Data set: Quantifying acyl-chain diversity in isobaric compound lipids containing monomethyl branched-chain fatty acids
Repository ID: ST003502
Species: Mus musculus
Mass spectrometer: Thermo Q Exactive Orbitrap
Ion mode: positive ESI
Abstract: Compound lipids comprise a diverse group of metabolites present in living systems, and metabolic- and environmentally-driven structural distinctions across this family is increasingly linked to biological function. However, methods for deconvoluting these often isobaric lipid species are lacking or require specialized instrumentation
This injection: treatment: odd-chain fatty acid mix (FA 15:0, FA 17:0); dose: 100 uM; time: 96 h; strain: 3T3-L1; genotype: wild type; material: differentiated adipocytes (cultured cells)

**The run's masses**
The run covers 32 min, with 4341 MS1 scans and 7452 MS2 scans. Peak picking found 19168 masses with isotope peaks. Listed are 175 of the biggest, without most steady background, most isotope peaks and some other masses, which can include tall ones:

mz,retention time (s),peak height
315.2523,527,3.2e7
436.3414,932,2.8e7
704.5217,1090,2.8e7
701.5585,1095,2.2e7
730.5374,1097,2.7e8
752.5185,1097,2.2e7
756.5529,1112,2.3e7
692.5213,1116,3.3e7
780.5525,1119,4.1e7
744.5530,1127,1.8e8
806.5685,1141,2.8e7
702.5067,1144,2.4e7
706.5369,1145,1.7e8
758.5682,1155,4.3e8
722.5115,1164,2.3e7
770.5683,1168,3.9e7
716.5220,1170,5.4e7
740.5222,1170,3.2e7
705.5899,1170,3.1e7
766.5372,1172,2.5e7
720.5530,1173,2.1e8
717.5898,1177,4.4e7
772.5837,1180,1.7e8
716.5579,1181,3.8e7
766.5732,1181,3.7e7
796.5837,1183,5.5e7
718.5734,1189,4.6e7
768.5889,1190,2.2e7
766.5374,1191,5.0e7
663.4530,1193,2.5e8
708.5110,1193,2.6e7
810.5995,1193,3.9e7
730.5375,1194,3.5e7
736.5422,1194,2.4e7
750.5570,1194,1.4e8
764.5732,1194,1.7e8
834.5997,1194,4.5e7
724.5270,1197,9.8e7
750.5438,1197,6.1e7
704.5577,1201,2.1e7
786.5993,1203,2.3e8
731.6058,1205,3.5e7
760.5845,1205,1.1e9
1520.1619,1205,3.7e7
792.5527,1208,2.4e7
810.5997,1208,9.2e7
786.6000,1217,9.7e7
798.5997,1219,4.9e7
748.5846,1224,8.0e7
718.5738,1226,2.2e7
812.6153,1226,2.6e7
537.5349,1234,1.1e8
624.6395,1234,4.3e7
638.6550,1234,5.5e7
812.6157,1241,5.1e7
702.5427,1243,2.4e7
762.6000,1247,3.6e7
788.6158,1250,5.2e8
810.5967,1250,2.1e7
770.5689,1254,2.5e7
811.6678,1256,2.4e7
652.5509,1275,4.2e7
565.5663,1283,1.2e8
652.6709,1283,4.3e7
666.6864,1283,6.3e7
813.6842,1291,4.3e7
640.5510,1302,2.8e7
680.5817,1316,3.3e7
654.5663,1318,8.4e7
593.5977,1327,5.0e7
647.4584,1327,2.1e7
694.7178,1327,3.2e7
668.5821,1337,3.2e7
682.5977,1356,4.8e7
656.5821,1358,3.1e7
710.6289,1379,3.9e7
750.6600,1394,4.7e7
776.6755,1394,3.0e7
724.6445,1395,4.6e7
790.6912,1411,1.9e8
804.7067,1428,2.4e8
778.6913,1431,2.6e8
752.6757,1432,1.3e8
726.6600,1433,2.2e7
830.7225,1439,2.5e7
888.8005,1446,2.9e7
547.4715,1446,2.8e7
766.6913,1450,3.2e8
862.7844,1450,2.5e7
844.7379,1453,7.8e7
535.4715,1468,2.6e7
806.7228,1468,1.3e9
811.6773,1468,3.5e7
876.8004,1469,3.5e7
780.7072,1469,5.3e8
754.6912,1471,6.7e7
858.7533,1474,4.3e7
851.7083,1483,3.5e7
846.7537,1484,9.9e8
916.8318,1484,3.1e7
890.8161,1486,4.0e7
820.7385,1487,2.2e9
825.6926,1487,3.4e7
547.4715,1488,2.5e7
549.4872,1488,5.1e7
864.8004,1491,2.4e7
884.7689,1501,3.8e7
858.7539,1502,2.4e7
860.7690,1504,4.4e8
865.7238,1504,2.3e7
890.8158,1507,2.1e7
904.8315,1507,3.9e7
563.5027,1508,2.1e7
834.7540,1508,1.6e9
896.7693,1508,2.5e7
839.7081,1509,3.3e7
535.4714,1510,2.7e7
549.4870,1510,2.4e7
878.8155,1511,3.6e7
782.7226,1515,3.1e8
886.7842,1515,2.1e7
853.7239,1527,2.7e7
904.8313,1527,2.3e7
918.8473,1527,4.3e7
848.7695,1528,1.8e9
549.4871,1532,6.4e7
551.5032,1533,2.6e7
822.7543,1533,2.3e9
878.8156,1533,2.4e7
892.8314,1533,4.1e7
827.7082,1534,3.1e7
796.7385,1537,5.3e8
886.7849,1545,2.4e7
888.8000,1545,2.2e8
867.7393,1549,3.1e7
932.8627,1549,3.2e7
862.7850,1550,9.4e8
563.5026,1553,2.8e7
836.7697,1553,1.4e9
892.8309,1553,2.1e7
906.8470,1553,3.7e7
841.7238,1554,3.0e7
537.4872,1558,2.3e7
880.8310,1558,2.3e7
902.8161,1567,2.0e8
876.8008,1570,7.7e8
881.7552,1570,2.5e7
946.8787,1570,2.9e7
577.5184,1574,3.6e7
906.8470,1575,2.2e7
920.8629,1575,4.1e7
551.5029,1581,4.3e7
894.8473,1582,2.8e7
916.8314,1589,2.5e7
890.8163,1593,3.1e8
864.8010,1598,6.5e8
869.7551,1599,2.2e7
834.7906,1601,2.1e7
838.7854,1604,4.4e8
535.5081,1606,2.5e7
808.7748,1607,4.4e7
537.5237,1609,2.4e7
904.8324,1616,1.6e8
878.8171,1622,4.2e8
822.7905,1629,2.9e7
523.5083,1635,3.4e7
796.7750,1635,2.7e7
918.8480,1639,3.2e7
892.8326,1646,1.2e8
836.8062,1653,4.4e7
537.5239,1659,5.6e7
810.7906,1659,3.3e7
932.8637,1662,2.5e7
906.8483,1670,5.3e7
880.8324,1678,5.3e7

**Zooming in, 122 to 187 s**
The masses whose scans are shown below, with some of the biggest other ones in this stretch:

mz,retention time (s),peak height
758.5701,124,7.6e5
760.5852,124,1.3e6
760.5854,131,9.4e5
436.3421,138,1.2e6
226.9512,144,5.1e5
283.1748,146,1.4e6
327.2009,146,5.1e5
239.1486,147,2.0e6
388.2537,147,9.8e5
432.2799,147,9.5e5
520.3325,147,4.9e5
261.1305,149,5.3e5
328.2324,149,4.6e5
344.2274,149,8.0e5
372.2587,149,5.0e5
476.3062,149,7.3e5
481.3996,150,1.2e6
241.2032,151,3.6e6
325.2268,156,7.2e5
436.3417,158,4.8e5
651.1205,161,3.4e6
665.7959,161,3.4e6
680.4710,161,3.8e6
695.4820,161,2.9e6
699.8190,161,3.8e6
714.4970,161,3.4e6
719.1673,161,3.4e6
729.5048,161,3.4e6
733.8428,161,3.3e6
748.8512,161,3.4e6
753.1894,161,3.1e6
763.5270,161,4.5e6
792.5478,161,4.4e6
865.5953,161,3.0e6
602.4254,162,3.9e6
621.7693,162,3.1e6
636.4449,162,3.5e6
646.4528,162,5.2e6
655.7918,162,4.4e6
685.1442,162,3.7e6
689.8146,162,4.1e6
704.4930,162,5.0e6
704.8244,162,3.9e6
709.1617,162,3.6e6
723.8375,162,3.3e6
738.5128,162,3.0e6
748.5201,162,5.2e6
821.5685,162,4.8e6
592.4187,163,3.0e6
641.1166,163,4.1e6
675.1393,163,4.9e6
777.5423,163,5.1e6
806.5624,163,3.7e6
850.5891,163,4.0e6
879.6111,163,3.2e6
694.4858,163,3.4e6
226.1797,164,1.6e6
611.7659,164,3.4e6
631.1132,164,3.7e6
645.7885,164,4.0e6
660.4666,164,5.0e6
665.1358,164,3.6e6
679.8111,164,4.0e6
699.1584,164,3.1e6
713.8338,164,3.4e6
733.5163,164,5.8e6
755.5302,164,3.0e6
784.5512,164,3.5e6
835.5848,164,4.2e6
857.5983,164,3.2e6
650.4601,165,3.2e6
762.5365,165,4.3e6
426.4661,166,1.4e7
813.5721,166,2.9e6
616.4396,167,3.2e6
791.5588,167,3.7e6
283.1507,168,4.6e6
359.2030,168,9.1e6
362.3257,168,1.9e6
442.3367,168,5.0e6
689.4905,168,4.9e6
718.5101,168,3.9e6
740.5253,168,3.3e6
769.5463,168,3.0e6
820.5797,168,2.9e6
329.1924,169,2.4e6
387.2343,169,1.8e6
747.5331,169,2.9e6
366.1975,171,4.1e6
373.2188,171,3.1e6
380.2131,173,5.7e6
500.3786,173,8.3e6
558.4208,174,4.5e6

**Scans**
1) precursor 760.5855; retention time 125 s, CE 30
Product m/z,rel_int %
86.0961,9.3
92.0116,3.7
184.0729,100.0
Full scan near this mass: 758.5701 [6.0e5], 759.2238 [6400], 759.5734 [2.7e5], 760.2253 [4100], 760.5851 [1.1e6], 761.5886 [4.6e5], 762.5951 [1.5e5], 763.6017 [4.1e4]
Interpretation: [M+H]+ of PC 34:1, C42H82NO8P (rule-based lipid annotation).
Annotated peaks:
  184.0729 C5H15NO4P+
  86.0961 C5H12N+

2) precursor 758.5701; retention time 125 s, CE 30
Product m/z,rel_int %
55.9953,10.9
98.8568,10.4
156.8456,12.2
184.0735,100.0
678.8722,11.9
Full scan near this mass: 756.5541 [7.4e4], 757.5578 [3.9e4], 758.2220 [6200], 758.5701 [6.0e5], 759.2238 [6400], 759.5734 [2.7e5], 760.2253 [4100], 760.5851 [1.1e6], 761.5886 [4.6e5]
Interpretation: Fragments are those of a phosphatidylcholine. Mass fits PC 34:2, C42H80NO8P, as [M+H]+.
Annotated peaks:
  184.0735 C5H15NO4P+

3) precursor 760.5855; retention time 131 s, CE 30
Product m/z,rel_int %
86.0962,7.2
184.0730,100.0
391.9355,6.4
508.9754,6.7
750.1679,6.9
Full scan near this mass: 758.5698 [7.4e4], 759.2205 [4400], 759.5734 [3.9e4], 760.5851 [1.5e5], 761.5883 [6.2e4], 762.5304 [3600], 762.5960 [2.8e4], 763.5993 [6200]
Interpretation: [M+H]+ of PC 34:1, C42H82NO8P (rule-based lipid annotation).
Annotated peaks:
  184.0730 C5H15NO4P+
  86.0962 C5H12N+

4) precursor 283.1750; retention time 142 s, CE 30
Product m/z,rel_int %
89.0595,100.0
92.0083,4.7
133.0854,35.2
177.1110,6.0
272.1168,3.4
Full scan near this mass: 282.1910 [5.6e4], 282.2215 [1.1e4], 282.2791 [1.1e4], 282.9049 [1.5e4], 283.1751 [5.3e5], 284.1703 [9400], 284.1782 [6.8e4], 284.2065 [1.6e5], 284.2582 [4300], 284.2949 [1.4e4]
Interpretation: Best structure, with high confidence: Hexaethylene glycol, OCCOCCOCCOCCOCCOCCO (C12H26O7, [M+H]+).
Annotated peaks:
  177.1110 C8H17O4+ from *CCOCCOCCOCCO
  133.0854 C6H13O3+ from *CCOCCOCCO
  89.0595 C4H9O2+ from *CCOCCO
Structure candidates for C12H26O7 [M+H]+, most likely first:
  0.94 Hexaethylene glycol, OCCOCCOCCOCCOCCOCCO
  0.06 not listed

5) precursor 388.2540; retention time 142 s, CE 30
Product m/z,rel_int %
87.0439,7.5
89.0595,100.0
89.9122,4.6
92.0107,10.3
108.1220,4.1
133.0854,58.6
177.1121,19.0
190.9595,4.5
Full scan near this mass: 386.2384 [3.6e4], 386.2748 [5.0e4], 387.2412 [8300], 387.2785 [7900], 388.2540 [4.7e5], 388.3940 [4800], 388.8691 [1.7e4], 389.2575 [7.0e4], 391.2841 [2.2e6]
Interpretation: Best structure, with high confidence: Octaethylene glycol, OCCOCCOCCOCCOCCOCCOCCOCCO (C16H34O9, [M+NH4]+).
Annotated peaks:
  177.1121 C8H17O4+ from *CCOCCOCCOCCO
  133.0854 C6H13O3+ from *CCOCCOCCO
  89.0595 C4H9O2+ from *CCOCCO
  87.0439 C4H7O2+
Structure candidates for C16H34O9 [M+NH4]+, most likely first:
  0.91 Octaethylene glycol, OCCOCCOCCOCCOCCOCCOCCOCCO
  0.09 not listed

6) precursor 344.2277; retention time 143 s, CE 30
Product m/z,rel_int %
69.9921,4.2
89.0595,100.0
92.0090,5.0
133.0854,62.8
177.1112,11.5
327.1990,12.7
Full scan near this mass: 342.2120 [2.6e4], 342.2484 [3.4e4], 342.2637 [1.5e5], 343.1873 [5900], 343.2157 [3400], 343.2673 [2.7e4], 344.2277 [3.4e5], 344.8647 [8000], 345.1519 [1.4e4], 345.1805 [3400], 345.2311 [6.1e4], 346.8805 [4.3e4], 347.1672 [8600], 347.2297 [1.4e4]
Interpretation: Best structure, with high confidence: heptaethylene glycol, OCCOCCOCCOCCOCCOCCOCCO (C14H30O8, [M+NH4]+). Likely class: Organooxygen compounds.
Annotated peaks:
  177.1112 C8H17O4+ from *CCOCCOCCOCCO
  133.0854 C6H13O3+ from *CCOCCOCCO
  89.0595 C4H9O2+ from *CCOCCO
Structure candidates for C14H30O8 [M+NH4]+, most likely first:
  0.95 heptaethylene glycol, OCCOCCOCCOCCOCCOCCOCCO
  0.05 not listed

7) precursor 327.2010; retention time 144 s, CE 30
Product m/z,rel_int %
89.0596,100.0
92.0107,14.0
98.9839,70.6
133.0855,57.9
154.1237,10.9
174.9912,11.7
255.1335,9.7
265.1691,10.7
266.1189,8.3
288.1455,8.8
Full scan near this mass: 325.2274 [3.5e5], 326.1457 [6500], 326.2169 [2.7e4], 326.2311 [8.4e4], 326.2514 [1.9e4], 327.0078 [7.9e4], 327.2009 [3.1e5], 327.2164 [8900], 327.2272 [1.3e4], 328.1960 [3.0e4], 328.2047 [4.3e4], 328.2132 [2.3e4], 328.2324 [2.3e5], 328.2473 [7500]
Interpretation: Comes out with scan 6, and the two masses fit one molecule, C14H30O8, as [M+NH4]+ there and [M+H]+ here. Best structure, with high confidence: heptaethylene glycol, OCCOCCOCCOCCOCCOCCOCCO (C14H30O8, [M+H]+).
Annotated peaks:
  133.0855 C6H13O3+ from *CCOCCOCCO
  89.0596 C4H9O2+ from *CCOCCO
Structure candidates for C14H30O8 [M+H]+, most likely first:
  0.92 heptaethylene glycol, OCCOCCOCCOCCOCCOCCOCCO
  0.08 not listed

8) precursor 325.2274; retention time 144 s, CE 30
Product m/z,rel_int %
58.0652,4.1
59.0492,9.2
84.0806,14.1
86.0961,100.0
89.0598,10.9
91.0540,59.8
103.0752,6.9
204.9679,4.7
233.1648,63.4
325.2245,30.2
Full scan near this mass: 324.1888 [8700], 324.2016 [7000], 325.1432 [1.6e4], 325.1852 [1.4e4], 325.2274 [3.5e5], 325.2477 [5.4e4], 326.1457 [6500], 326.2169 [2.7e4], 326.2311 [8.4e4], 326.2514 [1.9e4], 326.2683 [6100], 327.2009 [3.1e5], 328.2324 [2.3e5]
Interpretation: C21H29N2O, seen as [M]+. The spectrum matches Denatonium, CC[N+](CC)(CC(=O)Nc1c(C)cccc1C)Cc1ccccc1 (MSI level 2).
Annotated peaks:
  325.2245 precursor
  233.1648 C14H21N2O+
  91.0540 C7H7+ benzyl/tropylium
  86.0961 C5H12N+
  84.0806 C5H10N+
  58.0652 C3H8N+

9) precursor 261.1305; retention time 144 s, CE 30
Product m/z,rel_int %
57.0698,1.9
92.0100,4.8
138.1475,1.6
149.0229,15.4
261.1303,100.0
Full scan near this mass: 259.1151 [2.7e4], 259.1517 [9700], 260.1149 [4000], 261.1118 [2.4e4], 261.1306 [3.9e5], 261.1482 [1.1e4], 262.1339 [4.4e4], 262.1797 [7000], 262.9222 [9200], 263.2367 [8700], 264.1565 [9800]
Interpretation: Composition C10H22NaO6+; not identified further. Another ion of the same compound would help confirm this.

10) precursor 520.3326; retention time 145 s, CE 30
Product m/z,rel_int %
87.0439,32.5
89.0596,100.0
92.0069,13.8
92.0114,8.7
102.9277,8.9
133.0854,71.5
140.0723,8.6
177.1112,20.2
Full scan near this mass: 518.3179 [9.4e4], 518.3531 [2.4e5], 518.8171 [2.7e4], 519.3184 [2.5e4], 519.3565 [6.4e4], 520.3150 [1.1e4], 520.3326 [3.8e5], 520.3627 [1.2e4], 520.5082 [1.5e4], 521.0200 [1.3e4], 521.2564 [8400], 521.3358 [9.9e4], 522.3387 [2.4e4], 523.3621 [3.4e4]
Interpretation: Best structure, with high confidence: undecaethylene glycol, OCCOCCOCCOCCOCCOCCOCCOCCOCCOCCOCCO (C22H46O12, [M+NH4]+).
Annotated peaks:
  177.1112 C8H17O4+ from *CCOCCOCCOCCO
  133.0854 C6H13O3+ from *CCOCCOCCO
  89.0596 C4H9O2+ from *CCOCCO
  87.0439 C4H7O2+
Structure candidates for C22H46O12 [M+NH4]+, most likely first:
  0.94 undecaethylene glycol, OCCOCCOCCOCCOCCOCCOCCOCCOCCOCCOCCO
  0.06 not listed

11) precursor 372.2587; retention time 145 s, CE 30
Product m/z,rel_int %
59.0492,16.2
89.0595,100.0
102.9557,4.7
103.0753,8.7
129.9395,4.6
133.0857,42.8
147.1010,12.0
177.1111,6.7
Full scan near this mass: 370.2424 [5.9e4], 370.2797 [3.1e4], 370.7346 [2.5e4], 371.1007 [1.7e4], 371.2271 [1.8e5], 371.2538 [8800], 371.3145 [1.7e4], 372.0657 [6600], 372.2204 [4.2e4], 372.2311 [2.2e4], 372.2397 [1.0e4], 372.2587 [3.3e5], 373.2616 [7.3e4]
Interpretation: Ion C16H38NO8+, likely [M+NH4]+ of C16H34O8; structure open.
Annotated peaks:
  177.1111 C8H17O4+
  147.1010 C7H15O3+
  133.0857 C6H13O3+
  103.0753 C5H11O2+
  89.0595 C4H9O2+
  59.0492 C3H7O+
Structure candidates for C16H34O8 [M+NH4]+, most likely first:
  0.08 COCCOCCOCCOCCOCCOCCOCCOC
  0.06 CC(O)COC(C)COCCOCCOCCOCCOCCO (in silico)
  0.04 OCCCOCCOCCOCCOCCOCCOCCCO
  0.82 not listed

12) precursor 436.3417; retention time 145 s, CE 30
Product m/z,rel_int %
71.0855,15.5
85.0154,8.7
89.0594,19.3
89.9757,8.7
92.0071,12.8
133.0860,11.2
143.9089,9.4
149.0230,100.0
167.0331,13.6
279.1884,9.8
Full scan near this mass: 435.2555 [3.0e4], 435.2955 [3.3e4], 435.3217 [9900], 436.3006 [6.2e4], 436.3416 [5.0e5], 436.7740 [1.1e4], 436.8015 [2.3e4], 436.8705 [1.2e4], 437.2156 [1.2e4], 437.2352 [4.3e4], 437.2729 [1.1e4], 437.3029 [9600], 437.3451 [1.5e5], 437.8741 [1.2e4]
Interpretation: Ion C26H46NO4+, likely [M+NH4]+ of C26H42O4; structure open.
Annotated peaks:
  167.0331 C8H7O4+
  149.0230 C8H5O3+
  71.0855 C5H11+
Structure candidates for C26H42O4 [M+NH4]+, most likely first:
  0.11 Dinonyl phthalate, CCCCCCCCCOC(=O)c1ccccc1C(=O)OCCCCCCCCC
  0.05 Octyl decyl phthalate, CCCCCCCCCCOC(=O)c1ccccc1C(=O)OCCCCCCCC
  0.04 1-O-heptyl 2-O-undecyl benzene-1,2-dicarboxylate, CCCCCCCCCCCOC(=O)c1ccccc1C(=O)OCCCCCCC
  0.03 bis(2-ethylheptyl) benzene-1,2-dicarboxylate, CCCCCC(CC)COC(=O)c1ccccc1C(=O)OCC(CC)CCCCC
  0.77 not listed

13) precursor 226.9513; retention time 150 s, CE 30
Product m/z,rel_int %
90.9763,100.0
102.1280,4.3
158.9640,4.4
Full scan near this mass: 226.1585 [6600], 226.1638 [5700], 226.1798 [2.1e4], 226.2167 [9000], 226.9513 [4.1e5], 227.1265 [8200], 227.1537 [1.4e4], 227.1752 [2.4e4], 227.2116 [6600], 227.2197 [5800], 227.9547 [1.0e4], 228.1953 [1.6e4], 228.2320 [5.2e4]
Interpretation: Reads as salt cluster ion.

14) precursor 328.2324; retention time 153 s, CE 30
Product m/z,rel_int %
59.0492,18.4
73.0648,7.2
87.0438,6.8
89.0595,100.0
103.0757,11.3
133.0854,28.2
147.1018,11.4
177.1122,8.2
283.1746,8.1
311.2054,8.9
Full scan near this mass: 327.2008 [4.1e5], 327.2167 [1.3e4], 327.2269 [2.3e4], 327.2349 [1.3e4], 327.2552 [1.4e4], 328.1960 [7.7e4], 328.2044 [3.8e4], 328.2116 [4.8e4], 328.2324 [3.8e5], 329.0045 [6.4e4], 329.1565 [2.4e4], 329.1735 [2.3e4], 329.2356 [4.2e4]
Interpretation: [M+NH4]+ of C14H30O7; best candidate, uncertain: COCCOCCOCCOCCOCCOCCOC.
Annotated peaks:
  311.2054 C14H31O7+
  283.1746 C12H27O7+
  177.1122 C8H17O4+
  147.1018 C7H15O3+
  133.0854 C6H13O3+
  103.0757 C5H11O2+
  89.0595 C4H9O2+
  87.0438 C4H7O2+
  73.0648 C4H9O+
  59.0492 C3H7O+
Structure candidates for C14H30O7 [M+NH4]+, most likely first:
  0.58 COCCOCCOCCOCCOCCOCCOC
  0.42 not listed

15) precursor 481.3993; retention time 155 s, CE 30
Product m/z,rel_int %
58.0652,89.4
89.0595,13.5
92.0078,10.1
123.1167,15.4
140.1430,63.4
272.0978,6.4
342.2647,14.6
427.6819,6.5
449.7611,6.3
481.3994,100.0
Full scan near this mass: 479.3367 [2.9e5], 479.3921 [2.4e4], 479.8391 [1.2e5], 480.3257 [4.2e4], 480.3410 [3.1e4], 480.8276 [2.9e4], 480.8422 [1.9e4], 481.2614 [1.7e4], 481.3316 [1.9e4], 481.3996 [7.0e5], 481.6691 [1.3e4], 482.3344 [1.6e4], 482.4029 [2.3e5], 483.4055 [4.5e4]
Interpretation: [M+H]+ of C28H52N2O4, probably Bis(2,2,6,6-tetramethyl-4-piperidyl)sebacate, CC1(C)CC(OC(=O)CCCCCCCCC(=O)OC2CC(C)(C)NC(C)(C)C2)CC(C)(C)N1.
Annotated peaks:
  481.3994 precursor
  140.1430 C9H18N+ from *C1CC(C)(C)NC(C)(C)C1
  123.1167 C9H15+
  58.0652 C3H8N+
Structure candidates for C28H52N2O4 [M+H]+, most likely first:
  0.77 Bis(2,2,6,6-tetramethyl-4-piperidyl)sebacate, CC1(C)CC(OC(=O)CCCCCCCCC(=O)OC2CC(C)(C)NC(C)(C)C2)CC(C)(C)N1
  0.23 not listed

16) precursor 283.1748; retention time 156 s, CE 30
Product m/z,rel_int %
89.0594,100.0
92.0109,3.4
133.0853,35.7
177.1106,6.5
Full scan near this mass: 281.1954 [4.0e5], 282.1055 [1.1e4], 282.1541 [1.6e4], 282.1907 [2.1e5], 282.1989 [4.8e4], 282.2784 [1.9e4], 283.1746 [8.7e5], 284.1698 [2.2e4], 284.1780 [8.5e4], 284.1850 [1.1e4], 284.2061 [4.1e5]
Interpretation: [M+H]+ of C12H26O7, probably Hexaethylene glycol, OCCOCCOCCOCCOCCOCCO.
Annotated peaks:
  133.0853 C6H13O3+ from *CCOCCOCCO
  89.0594 C4H9O2+ from *CCOCCO
Structure candidates for C12H26O7 [M+H]+, most likely first:
  0.83 Hexaethylene glycol, OCCOCCOCCOCCOCCOCCO
  0.17 not listed

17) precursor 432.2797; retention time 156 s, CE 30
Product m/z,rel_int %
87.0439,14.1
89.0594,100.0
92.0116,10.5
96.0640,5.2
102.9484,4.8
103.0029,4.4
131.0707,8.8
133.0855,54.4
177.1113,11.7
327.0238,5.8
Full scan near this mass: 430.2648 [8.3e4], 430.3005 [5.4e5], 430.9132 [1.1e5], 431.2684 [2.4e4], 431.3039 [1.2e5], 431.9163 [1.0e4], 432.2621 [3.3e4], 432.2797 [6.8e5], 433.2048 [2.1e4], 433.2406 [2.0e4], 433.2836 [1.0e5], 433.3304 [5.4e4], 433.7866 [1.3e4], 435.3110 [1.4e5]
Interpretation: [M+NH4]+ of C18H38O10, probably Nonaethylene glycol, OCCOCCOCCOCCOCCOCCOCCOCCOCCO.
Annotated peaks:
  177.1113 C8H17O4+ from *CCOCCOCCOCCO
  133.0855 C6H13O3+ from *CCOCCOCCO
  131.0707 C6H11O3+
  103.0029 C3H3O4+
  89.0594 C4H9O2+ from *CCOCCO
  87.0439 C4H7O2+
Structure candidates for C18H38O10 [M+NH4]+, most likely first:
  0.85 Nonaethylene glycol, OCCOCCOCCOCCOCCOCCOCCOCCOCCO
  0.15 not listed

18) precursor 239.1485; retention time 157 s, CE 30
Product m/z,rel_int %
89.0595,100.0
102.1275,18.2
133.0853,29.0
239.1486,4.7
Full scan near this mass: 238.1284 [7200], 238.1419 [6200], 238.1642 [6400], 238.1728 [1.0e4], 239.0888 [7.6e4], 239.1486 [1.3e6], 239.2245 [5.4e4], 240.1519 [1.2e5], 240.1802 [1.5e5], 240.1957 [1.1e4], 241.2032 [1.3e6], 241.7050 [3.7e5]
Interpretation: [M+H]+ of C10H22O6, probably pentaethylene glycol, OCCOCCOCCOCCOCCO.
Annotated peaks:
  239.1486 precursor
  133.0853 C6H13O3+ from *CCOCCOCCO
  89.0595 C4H9O2+ from *CCOCCO
Structure candidates for C10H22O6 [M+H]+, most likely first:
  0.89 pentaethylene glycol, OCCOCCOCCOCCOCCO
  0.11 not listed

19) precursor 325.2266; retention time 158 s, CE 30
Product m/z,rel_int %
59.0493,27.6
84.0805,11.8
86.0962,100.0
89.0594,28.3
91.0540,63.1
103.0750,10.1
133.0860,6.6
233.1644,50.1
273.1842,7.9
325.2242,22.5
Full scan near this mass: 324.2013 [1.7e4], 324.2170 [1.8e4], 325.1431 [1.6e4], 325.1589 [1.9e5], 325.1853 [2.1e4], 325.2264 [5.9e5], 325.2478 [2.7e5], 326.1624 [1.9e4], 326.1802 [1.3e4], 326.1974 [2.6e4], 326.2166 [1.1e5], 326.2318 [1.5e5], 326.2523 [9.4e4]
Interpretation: [M]+ of C21H29N2O, probably Denatonium, CC[N+](CC)(CC(=O)Nc1c(C)cccc1C)Cc1ccccc1.
Annotated peaks:
  325.2242 precursor
  233.1644 C14H21N2O+
  91.0540 C7H7+ benzyl/tropylium
  86.0962 C5H12N+
  84.0805 C5H10N+
  59.0493 C3H7O+
Structure candidates for C21H29N2O [M]+, most likely first:
  0.85 Denatonium, CC[N+](CC)(CC(=O)Nc1c(C)cccc1C)Cc1ccccc1
  0.15 not listed

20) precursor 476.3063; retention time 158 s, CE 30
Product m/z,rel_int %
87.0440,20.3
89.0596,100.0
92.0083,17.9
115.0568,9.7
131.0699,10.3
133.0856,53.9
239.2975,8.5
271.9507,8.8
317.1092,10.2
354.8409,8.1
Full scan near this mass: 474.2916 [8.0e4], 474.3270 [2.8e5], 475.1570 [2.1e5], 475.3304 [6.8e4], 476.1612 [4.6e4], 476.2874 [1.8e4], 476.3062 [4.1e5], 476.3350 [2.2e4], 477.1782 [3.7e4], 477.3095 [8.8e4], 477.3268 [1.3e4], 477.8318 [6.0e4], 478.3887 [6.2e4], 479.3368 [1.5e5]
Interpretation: [M+NH4]+ of C20H42O11, probably decaethylene glycol, OCCOCCOCCOCCOCCOCCOCCOCCOCCOCCO.
Annotated peaks:
  133.0856 C6H13O3+ from *CCOCCOCCO
  131.0699 C6H11O3+
  89.0596 C4H9O2+ from *CCOCCO
  87.0440 C4H7O2+
Structure candidates for C20H42O11 [M+NH4]+, most likely first:
  0.77 decaethylene glycol, OCCOCCOCCOCCOCCOCCOCCOCCOCCOCCO
  0.05 COC(COCCOCCOCCOCCOCCOCCOCCOCCO)OC
  0.18 not listed

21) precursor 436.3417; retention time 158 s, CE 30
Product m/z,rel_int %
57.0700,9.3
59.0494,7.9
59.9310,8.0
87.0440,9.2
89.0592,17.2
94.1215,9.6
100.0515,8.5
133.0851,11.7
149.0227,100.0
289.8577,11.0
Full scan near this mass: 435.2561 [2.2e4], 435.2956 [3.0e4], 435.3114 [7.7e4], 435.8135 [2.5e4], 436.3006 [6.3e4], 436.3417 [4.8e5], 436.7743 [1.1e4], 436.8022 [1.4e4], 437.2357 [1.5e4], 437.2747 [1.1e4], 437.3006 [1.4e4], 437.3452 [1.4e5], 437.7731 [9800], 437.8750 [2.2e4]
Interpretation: Ion formula probably C26H46NO4+. Likely class: Benzene and substituted derivatives.
Annotated peaks:
  149.0227 C8H5O3+
  87.0440 C4H7O2+
  59.0494 C3H7O+
  57.0700 C4H9+
Structure candidates for C26H42O4 [M+NH4]+, most likely first:
  0.12 Dinonyl phthalate, CCCCCCCCCOC(=O)c1ccccc1C(=O)OCCCCCCCCC
  0.05 bis(2-ethylheptyl) benzene-1,2-dicarboxylate, CCCCCC(CC)COC(=O)c1ccccc1C(=O)OCC(CC)CCCCC
  0.05 Octyl decyl phthalate, CCCCCCCCCCOC(=O)c1ccccc1C(=O)OCCCCCCCC
  0.03 2-(5-ethyl-14-methylpentadecan-7-yl)oxycarbonylbenzoic acid, CCCCC(CC)CC(CCCCCCC(C)C)OC(=O)c1ccccc1C(=O)O
  0.75 not listed

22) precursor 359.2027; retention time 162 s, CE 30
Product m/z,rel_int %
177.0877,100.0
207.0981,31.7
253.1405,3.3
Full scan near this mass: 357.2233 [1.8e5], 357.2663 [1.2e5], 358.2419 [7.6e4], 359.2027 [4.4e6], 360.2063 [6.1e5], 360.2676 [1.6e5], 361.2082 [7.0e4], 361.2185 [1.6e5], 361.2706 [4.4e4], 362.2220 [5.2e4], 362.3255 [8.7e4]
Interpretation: Composition C14H27N6O5+; not identified further. Likely class: Organonitrogen compounds.
Annotated peaks:
  177.0877 C7H9N6+

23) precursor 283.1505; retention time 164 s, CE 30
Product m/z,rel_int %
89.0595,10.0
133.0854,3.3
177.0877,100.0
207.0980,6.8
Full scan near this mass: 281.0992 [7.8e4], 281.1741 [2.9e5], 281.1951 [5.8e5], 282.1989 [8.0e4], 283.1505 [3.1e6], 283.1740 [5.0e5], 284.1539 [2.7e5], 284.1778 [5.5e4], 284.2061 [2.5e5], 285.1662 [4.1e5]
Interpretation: Small ions: 89.0595 C4H9O2+.

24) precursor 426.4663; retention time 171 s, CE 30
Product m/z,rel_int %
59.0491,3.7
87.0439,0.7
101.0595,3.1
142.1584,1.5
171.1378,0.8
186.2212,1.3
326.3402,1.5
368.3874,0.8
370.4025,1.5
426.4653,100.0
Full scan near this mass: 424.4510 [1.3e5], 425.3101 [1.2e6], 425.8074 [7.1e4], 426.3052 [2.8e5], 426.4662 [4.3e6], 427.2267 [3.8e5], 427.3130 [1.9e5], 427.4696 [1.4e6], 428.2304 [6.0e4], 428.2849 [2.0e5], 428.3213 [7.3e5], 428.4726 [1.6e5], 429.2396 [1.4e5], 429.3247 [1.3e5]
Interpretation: Ion C28H60NO+, likely [M]+ of C28H60NO; structure open.
Annotated peaks:
  426.4653 precursor
  370.4025 C24H52NO+
  368.3874 C24H50NO+
  326.3402 C21H44NO+
  186.2212 C12H28N+
  142.1584 C9H20N+
  59.0491 C3H7O+
Structure candidates for C28H60NO [M]+, most likely first:
  0.20 CCCC[N+](CCCC)(CCCC)CCCCCCCCCCCCCCCCO (in silico)
  0.80 not listed

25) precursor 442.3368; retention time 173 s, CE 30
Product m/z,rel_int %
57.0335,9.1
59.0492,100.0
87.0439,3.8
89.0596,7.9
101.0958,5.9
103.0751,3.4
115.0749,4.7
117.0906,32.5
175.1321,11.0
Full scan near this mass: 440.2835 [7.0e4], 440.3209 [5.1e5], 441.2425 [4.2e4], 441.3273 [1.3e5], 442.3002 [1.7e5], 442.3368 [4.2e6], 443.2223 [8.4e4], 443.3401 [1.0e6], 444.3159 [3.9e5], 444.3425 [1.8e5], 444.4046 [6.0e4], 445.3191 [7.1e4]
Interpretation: [M+NH4]+ of C21H44O8, probably PPG (7), CC(O)COC(C)COC(C)COC(C)COC(C)COC(C)COC(C)CO. Likely class: Organooxygen compounds.
Annotated peaks:
  175.1321 C9H19O3+
  117.0906 C6H13O2+
  115.0749 C6H11O2+
  101.0958 C6H13O+
  89.0596 C4H9O2+ from *COC(C)CO
  59.0492 C3H7O+
  57.0335 C3H5O+
Structure candidates for C21H44O8 [M+NH4]+, most likely first:
  0.85 PPG (7), CC(O)COC(C)COC(C)COC(C)COC(C)COC(C)COC(C)CO
  0.03 CC(O)COCC(C)OCC(C)OCC(C)OCC(C)OCC(C)OCC(C)O
  0.12 not listed

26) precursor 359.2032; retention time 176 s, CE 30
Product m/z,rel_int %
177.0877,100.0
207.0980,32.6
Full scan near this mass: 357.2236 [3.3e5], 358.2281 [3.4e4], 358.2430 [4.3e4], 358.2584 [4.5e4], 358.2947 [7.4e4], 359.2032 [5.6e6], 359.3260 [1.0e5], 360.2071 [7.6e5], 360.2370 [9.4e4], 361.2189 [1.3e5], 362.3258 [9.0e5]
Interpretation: Composition C14H27N6O5+; not identified further. Likely class: Organonitrogen compounds.
Annotated peaks:
  207.0980 C7H15N2O5+
  177.0877 C7H9N6+

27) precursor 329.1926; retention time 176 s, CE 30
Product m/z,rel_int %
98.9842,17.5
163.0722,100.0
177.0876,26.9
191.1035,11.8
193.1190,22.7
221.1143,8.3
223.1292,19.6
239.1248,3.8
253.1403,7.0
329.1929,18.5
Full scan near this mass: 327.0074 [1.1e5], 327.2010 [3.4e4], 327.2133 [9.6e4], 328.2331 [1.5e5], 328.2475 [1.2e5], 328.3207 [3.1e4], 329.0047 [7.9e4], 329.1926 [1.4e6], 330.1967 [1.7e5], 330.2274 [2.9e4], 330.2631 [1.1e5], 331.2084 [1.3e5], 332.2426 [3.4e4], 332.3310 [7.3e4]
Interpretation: Formula candidates: C15H30NaO6+ 0.13.

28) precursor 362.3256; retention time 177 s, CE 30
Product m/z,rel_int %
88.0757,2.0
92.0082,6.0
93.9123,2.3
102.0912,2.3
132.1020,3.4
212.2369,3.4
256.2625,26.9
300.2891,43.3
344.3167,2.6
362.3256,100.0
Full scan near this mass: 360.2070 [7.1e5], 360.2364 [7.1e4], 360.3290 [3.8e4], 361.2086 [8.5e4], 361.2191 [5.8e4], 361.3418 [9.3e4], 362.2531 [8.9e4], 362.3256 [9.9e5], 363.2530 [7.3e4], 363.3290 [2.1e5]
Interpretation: Ion C20H44NO4+, likely [M+H]+ of C20H43NO4; structure open.
Annotated peaks:
  362.3256 precursor
  300.2891 C18H38NO2+
  256.2625 C16H34NO+
  212.2369 C14H30N+
  132.1020 C6H14NO2+
  102.0912 C5H12NO+
  88.0757 C4H10NO+
Structure candidates for C20H43NO4 [M+H]+, most likely first:
  0.36 CCCCCCCCCCCCN(CCOCCO)CCOCCO
  0.64 not listed

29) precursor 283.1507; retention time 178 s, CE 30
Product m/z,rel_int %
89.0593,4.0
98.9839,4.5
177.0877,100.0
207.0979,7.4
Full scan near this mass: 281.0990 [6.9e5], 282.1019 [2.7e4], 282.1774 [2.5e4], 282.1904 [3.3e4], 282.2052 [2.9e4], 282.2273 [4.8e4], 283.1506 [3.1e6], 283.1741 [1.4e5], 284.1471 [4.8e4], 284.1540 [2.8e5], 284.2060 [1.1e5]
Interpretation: No confident match or formula.

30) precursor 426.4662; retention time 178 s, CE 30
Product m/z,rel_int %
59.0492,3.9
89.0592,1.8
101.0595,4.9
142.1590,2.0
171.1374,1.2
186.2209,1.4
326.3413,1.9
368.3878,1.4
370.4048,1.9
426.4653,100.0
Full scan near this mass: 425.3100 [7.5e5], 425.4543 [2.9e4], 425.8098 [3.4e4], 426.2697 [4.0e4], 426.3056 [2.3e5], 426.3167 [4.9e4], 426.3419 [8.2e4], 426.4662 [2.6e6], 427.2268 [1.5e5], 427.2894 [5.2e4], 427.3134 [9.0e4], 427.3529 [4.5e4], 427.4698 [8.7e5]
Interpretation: Ion C28H60NO+, likely [M]+ of C28H60NO; structure open.

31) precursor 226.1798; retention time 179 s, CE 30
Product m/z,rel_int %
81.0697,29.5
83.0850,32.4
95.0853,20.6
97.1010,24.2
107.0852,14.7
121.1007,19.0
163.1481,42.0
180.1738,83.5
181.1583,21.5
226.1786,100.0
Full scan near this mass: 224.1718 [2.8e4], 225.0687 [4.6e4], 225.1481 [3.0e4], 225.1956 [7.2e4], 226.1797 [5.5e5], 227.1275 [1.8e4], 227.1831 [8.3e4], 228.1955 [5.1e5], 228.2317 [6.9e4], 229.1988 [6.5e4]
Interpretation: Composition C13H24NO2+; not identified further.
Annotated peaks:
  226.1786 precursor
  181.1583 C12H21O+
  180.1738 C12H22N+
  163.1481 C12H19+
  121.1007 C9H13+
  107.0852 C8H11+
  97.1010 C7H13+
  95.0853 C7H11+
  83.0850 C6H11+
  81.0697 C6H9+

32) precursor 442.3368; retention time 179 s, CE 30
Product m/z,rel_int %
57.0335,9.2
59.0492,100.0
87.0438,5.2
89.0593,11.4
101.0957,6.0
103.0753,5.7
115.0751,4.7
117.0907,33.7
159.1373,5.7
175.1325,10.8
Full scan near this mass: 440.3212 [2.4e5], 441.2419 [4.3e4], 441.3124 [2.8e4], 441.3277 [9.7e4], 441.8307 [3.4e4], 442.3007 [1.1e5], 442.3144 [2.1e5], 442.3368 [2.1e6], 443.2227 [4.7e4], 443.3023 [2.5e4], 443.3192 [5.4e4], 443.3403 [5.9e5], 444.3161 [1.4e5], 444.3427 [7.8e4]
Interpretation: [M+NH4]+ of C21H44O8, probably PPG (7), CC(O)COC(C)COC(C)COC(C)COC(C)COC(C)COC(C)CO.
Annotated peaks:
  175.1325 C9H19O3+
  159.1373 C9H19O2+
  117.0907 C6H13O2+
  115.0751 C6H11O2+
  103.0753 C5H11O2+ from *C(C)OCC(C)O
  101.0957 C6H13O+
  89.0593 C4H9O2+ from *COC(C)CO
  87.0438 C4H7O2+
  59.0492 C3H7O+
  57.0335 C3H5O+
Structure candidates for C21H44O8 [M+NH4]+, most likely first:
  0.83 PPG (7), CC(O)COC(C)COC(C)COC(C)COC(C)COC(C)COC(C)CO
  0.03 CC(O)COCC(C)OCC(C)OCC(C)OCC(C)OCC(C)OCC(C)O
  0.14 not listed

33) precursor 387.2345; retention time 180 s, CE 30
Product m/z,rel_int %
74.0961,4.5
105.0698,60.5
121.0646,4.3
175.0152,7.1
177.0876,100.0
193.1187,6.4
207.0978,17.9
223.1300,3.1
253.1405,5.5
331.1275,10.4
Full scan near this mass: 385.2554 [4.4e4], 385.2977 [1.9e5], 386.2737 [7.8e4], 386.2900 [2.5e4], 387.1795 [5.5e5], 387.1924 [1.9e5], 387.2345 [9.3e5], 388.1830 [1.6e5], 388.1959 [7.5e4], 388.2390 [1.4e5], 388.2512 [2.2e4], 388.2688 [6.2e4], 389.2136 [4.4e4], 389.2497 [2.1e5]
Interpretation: Ion formula probably C16H31N6O5+. Another ion of the same compound would help confirm this.
Annotated peaks:
  253.1405 C10H17N6O2+
  121.0646 C8H9O+
  105.0698 C8H9+
  74.0961 C4H12N+

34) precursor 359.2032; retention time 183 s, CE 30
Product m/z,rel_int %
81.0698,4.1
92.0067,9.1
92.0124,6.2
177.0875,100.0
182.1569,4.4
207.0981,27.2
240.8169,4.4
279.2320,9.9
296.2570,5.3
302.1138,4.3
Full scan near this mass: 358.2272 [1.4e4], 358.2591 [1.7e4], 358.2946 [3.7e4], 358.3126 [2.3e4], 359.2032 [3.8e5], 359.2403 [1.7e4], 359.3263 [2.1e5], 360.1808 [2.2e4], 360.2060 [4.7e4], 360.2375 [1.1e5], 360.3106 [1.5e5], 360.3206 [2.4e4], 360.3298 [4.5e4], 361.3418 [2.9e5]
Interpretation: Composition C14H27N6O5+; not identified further. A better scan would help confirm this.
Annotated peaks:
  81.0698 C6H9+

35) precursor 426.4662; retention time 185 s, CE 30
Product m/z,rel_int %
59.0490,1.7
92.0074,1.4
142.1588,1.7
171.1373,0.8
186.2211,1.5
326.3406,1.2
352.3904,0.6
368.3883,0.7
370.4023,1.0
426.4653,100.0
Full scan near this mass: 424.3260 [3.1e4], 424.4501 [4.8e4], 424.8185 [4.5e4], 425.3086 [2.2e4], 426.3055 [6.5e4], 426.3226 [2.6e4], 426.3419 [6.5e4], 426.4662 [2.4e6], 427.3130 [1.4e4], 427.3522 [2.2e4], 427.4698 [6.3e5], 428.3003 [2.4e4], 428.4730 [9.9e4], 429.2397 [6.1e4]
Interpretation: Ion C28H60NO+, likely [M]+ of C28H60NO; structure open.
Annotated peaks:
  426.4653 precursor
  370.4023 C24H52NO+
  368.3883 C24H50NO+
  326.3406 C21H44NO+
  186.2211 C12H28N+
  142.1588 C9H20N+
  59.0490 C3H7O+
Structure candidates for C28H60NO [M]+, most likely first:
  0.20 CCCC[N+](CCCC)(CCCC)CCCCCCCCCCCCCCCCO (in silico)
  0.80 not listed

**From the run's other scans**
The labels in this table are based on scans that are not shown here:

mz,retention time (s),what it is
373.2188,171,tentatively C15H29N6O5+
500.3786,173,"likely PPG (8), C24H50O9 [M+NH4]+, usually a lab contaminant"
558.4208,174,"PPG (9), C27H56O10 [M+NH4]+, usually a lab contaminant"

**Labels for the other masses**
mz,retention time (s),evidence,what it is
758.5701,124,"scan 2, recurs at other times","PC 34:2, C42H80NO8P [M+H]+ (perhaps background, or a peak's tail)"
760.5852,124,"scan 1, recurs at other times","PC 34:1, C42H82NO8P [M+H]+ (perhaps background, or a peak's tail)"
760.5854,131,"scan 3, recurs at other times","PC 34:1, C42H82NO8P [M+H]+ (perhaps background, or a peak's tail)"
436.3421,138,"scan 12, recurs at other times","probably C26H42O4 [M+NH4]+ (perhaps background, or a peak's tail)"
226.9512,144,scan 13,probably a salt cluster ion
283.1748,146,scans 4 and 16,"Hexaethylene glycol, C12H26O7 [M+H]+, usually a lab contaminant"
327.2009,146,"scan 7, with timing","probably [M+H]+ of the molecule that gives 344.2274 (heptaethylene glycol), usually a lab contaminant"
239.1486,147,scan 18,"likely pentaethylene glycol, C10H22O6 [M+H]+, usually a lab contaminant"
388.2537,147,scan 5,"Octaethylene glycol, C16H34O9 [M+NH4]+, usually a lab contaminant"
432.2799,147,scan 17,"likely Nonaethylene glycol, C18H38O10 [M+NH4]+, usually a lab contaminant"
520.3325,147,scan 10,"undecaethylene glycol, C22H46O12 [M+NH4]+, usually a lab contaminant"
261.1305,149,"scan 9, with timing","probably [M+Na]+ of the molecule that gives 239.1486 (likely pentaethylene glycol), usually a lab contaminant"
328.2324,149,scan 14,"tentatively COCCOCCOCCOCCOCCOCCOC, C14H30O7 [M+NH4]+, usually a lab contaminant"
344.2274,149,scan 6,"heptaethylene glycol, C14H30O8 [M+NH4]+, usually a lab contaminant"
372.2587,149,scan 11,probably C16H34O8 [M+NH4]+
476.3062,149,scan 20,"likely decaethylene glycol, C20H42O11 [M+NH4]+, usually a lab contaminant"
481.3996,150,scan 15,"likely Bis(2,2,6,6-tetramethyl-4-piperidyl)sebacate, C28H52N2O4 [M+H]+, usually a lab contaminant"
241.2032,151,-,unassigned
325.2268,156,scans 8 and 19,"putatively Denatonium, C21H29N2O [M]+, usually a lab contaminant"
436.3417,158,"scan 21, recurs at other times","tentatively C26H46NO4+ (perhaps background, or a peak's tail)"
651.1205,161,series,"probably a PEG-type polymer or detergent, in a series with steps of C2H4O"
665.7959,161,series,"probably a PEG-type polymer or detergent, in a series with steps of C2H4O"
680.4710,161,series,"probably a PEG-type polymer or detergent, in a series with steps of C2H4O"
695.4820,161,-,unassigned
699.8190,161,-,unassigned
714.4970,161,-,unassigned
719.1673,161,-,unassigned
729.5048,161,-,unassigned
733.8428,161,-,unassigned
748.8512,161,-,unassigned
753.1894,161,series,"probably a PEG-type polymer or detergent, in a series with steps of C2H4O"
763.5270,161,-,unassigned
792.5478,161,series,"probably a PEG-type polymer or detergent, in a series with steps of C2H4O"
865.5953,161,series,"probably a PEG-type polymer or detergent, in a series with steps of C2H4O"
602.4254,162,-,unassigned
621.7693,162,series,"probably a PEG-type polymer or detergent, in a series with steps of C2H4O"
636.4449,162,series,"probably a PEG-type polymer or detergent, in a series with steps of C2H4O"
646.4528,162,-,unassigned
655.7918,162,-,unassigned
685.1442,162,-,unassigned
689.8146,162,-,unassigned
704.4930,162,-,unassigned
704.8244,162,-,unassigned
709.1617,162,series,"probably a PEG-type polymer or detergent, in a series with steps of C2H4O"
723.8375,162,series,"probably a PEG-type polymer or detergent, in a series with steps of C2H4O"
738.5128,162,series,"probably a PEG-type polymer or detergent, in a series with steps of C2H4O"
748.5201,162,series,"probably a PEG-type polymer or detergent, in a series with steps of C2H4O"
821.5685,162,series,"probably a PEG-type polymer or detergent, in a series with steps of C2H4O"
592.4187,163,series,"probably a PEG-type polymer or detergent, in a series with steps of C2H4O"
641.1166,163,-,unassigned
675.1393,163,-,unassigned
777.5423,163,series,"probably a PEG-type polymer or detergent, in a series with steps of C2H4O"
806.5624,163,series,"probably a PEG-type polymer or detergent, in a series with steps of C2H4O"
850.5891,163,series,"probably a PEG-type polymer or detergent, in a series with steps of C2H4O"
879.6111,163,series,"probably a PEG-type polymer or detergent, in a series with steps of C2H4O"
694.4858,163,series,"probably a PEG-type polymer or detergent, in a series with steps of C2H4O"
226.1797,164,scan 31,C13H24NO2+
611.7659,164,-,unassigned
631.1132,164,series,"probably a PEG-type polymer or detergent, in a series with steps of C2H4O"
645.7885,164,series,"probably a PEG-type polymer or detergent, in a series with steps of C2H4O"
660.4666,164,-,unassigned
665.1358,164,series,"probably a PEG-type polymer or detergent, in a series with steps of C2H4O"
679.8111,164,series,"probably a PEG-type polymer or detergent, in a series with steps of C2H4O"
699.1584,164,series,"probably a PEG-type polymer or detergent, in a series with steps of C2H4O"
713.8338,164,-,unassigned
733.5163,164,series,"probably a PEG-type polymer or detergent, in a series with steps of C2H4O"
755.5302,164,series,"probably a PEG-type polymer or detergent, in a series with steps of C2H4O"
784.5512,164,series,"probably a PEG-type polymer or detergent, in a series with steps of C2H4O"
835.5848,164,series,"probably a PEG-type polymer or detergent, in a series with steps of C2H4O"
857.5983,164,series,"probably a PEG-type polymer or detergent, in a series with steps of C2H4O"
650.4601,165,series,"probably a PEG-type polymer or detergent, in a series with steps of C2H4O"
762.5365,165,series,"probably a PEG-type polymer or detergent, in a series with steps of C2H4O"
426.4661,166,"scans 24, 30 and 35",probably C28H60NO [M]+
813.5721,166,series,"probably a PEG-type polymer or detergent, in a series with steps of C2H4O"
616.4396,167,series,"probably a PEG-type polymer or detergent, in a series with steps of C2H4O"
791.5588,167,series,"probably a PEG-type polymer or detergent, in a series with steps of C2H4O"
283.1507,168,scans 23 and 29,unassigned
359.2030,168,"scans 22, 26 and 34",C14H27N6O5+
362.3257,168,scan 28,probably C20H43NO4 [M+H]+
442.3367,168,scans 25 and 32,"likely PPG (7), C21H44O8 [M+NH4]+, usually a lab contaminant"
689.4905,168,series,"probably a PEG-type polymer or detergent, in a series with steps of C2H4O"
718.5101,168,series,"probably a PEG-type polymer or detergent, in a series with steps of C2H4O"
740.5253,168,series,"probably a PEG-type polymer or detergent, in a series with steps of C2H4O"
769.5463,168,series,"probably a PEG-type polymer or detergent, in a series with steps of C2H4O"
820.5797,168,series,"probably a PEG-type polymer or detergent, in a series with steps of C2H4O"
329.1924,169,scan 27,unassigned
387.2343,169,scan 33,tentatively C16H31N6O5+
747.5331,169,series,"probably a PEG-type polymer or detergent, in a series with steps of C2H4O"
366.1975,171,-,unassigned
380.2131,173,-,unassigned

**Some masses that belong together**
- At 147 s, 2 masses probably come from one molecule, likely pentaethylene glycol (C10H22O6), usually a lab contaminant: 239.1486 [M+H]+ and 261.1305 [M+Na]+.
- At 149 s, 2 masses probably come from one molecule, heptaethylene glycol (C14H30O8), usually a lab contaminant: 344.2274 [M+NH4]+ and 327.2009 [M+H]+.